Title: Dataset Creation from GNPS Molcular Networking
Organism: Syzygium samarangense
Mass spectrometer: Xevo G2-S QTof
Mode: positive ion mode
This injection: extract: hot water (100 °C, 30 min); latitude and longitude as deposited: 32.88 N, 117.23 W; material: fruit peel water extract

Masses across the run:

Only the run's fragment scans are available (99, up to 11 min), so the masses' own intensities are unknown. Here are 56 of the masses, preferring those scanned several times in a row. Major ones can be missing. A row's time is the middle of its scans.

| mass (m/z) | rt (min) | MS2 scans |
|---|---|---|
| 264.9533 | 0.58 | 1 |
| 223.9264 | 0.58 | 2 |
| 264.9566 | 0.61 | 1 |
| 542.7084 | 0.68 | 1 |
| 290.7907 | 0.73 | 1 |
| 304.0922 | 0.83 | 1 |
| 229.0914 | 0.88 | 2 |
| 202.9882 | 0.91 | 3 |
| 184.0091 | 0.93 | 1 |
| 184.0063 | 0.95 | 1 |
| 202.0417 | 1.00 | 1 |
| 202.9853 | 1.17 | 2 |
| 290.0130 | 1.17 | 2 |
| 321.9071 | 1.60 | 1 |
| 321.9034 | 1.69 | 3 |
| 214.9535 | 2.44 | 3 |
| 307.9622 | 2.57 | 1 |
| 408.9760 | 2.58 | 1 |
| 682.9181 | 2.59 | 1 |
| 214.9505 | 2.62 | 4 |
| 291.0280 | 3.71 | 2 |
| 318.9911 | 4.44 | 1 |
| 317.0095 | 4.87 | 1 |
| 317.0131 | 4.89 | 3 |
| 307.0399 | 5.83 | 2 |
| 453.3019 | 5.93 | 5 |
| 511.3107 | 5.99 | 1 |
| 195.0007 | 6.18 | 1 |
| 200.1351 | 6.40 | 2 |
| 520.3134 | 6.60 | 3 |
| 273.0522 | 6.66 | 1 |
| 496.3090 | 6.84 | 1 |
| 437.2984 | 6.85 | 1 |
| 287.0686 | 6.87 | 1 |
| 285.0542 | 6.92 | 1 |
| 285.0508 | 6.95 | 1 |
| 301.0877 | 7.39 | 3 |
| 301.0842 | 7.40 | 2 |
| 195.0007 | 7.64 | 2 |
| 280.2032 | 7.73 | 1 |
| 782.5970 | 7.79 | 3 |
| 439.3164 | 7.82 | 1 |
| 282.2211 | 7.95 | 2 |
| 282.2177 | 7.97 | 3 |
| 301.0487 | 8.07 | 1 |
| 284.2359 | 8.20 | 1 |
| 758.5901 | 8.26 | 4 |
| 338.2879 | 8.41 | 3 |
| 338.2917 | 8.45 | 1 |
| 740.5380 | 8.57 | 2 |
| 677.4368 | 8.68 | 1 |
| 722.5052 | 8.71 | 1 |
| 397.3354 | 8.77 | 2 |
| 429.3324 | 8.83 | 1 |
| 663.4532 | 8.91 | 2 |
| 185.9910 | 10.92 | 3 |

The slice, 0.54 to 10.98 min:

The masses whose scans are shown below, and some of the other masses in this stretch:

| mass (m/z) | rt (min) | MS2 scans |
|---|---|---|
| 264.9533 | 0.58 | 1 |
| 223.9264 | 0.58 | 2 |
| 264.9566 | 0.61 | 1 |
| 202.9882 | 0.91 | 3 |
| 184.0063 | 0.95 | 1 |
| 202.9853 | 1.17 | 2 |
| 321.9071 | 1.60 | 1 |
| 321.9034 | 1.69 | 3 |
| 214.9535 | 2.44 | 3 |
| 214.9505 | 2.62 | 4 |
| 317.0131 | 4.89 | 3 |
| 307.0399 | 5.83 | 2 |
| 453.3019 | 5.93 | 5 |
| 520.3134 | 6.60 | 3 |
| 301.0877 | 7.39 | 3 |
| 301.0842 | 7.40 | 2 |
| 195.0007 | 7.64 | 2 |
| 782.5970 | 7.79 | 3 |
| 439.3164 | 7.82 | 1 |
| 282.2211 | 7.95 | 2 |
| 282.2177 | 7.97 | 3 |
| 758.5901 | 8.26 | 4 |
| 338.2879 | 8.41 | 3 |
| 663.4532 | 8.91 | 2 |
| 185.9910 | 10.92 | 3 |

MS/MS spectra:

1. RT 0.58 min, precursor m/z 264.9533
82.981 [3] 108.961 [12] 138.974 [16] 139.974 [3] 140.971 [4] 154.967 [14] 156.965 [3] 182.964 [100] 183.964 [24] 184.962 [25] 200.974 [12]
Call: Reads as inorganic or metal-containing ion.

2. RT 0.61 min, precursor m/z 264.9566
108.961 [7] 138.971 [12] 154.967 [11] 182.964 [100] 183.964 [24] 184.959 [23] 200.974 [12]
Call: Reads as inorganic or metal-containing ion.

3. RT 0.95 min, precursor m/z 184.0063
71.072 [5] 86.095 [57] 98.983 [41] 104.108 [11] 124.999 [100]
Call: Reads as inorganic or metal-containing ion. This scan alone may not settle the call.

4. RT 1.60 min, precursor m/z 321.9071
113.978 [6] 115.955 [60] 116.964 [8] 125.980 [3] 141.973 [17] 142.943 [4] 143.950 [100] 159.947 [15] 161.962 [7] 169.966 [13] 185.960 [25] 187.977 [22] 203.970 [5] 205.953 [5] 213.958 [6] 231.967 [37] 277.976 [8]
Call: Reads as inorganic or metal-containing ion.

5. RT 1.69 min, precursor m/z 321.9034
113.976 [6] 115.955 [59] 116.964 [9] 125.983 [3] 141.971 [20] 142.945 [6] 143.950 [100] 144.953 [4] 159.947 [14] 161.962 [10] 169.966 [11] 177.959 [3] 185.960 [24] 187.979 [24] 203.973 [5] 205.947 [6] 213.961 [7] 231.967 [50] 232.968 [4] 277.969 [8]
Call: Reads as inorganic or metal-containing ion.

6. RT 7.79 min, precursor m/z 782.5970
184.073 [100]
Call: Best ion formula, uncertain: C45H85NO7P+.

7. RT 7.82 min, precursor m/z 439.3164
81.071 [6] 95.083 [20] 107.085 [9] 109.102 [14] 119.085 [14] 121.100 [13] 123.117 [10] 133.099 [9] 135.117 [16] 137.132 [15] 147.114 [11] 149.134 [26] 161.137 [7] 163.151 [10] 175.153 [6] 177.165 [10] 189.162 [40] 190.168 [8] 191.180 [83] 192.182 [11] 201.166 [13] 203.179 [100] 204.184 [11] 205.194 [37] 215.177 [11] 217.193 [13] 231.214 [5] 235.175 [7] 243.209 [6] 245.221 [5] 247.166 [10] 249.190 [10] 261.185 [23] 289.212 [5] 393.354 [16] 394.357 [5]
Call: Composition C29H43O3+; not identified further.
Peak formulas, by exact mass:
- 289.212: C19H29O2+ (loss of C10H14O)
- 261.185: C17H25O2+ (loss of C12H18O)
- 247.166: C16H23O2+ (loss of C13H20O)
- 243.209: C18H27+ (loss of C11H16O3)
- 217.193: C16H25+
- 215.177: C16H23+
- 205.194: C15H25+
- 203.179: C15H23+
- 191.180: C14H23+
- 189.162: C14H21+
- 147.114: C11H15+
- 137.132: C10H17+
- 135.117: C10H15+
- 133.099: C10H13+
- 123.117: C9H15+
- 121.100: C9H13+
- 119.085: C9H11+
- 109.102: C8H13+
- 107.085: C8H11+
- 81.071: C6H9+

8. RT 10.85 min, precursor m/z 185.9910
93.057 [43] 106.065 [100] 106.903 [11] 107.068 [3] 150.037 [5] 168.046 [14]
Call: Ion C7H9BrN+, likely [M+H]+ of C7H8BrN; structure open.
Peak formulas, by exact mass:
- 106.065: C7H8N+ (loss of HBr)

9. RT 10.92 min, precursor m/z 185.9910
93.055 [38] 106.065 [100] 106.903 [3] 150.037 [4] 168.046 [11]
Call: Ion C7H9BrN+, likely [M+H]+ of C7H8BrN; structure open.
Peak formulas, by exact mass:
- 106.065: C7H8N+ (loss of HBr)

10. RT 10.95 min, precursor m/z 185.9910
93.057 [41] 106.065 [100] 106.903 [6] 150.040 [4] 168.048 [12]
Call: Ion C7H9BrN+, likely [M+H]+ of C7H8BrN; structure open.
Peak formulas, by exact mass:
- 106.065: C7H8N+ (loss of HBr)

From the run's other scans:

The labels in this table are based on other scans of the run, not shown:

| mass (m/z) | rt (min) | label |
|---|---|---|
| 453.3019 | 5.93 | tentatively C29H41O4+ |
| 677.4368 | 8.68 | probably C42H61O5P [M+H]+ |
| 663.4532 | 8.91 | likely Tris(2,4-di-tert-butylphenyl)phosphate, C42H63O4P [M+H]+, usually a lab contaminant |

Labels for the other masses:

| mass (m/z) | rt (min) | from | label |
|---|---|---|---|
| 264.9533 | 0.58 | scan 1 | probably an inorganic or metal-containing ion |
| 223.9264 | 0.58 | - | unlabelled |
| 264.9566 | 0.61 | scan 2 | probably an inorganic or metal-containing ion |
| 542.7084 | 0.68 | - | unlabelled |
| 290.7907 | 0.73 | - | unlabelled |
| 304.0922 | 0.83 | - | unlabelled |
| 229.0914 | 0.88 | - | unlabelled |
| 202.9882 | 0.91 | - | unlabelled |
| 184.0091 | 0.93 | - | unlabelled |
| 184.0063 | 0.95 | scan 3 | probably an inorganic or metal-containing ion |
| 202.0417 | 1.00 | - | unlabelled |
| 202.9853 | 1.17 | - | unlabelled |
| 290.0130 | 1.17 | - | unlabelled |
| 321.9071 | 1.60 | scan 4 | probably an inorganic or metal-containing ion |
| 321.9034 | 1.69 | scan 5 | probably an inorganic or metal-containing ion |
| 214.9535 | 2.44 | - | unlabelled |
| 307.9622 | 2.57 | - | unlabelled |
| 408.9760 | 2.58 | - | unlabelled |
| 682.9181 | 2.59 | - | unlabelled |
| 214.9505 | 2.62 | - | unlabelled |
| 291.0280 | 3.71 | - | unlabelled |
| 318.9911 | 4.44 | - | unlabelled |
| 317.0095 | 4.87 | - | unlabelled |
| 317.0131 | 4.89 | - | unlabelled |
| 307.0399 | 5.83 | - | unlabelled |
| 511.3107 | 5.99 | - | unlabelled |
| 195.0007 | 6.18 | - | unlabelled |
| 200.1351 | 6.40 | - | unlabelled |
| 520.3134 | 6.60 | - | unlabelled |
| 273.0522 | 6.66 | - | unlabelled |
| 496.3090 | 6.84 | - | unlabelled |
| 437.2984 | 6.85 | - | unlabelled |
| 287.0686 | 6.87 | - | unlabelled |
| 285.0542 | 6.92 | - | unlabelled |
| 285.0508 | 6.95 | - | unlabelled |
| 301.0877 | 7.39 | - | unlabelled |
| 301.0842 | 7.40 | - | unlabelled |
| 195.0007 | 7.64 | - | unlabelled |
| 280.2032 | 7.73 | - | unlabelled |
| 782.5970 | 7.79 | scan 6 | tentatively C45H85NO7P+ |
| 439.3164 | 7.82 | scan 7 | C29H43O3+ |
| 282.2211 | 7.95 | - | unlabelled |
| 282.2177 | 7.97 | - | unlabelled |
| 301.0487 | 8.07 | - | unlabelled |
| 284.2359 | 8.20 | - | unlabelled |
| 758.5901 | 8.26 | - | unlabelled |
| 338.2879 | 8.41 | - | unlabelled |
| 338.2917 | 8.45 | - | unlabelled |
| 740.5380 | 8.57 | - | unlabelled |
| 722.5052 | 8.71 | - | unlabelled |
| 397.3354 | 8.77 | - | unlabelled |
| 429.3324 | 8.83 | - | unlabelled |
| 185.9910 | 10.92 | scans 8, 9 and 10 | probably C7H8BrN [M+H]+ |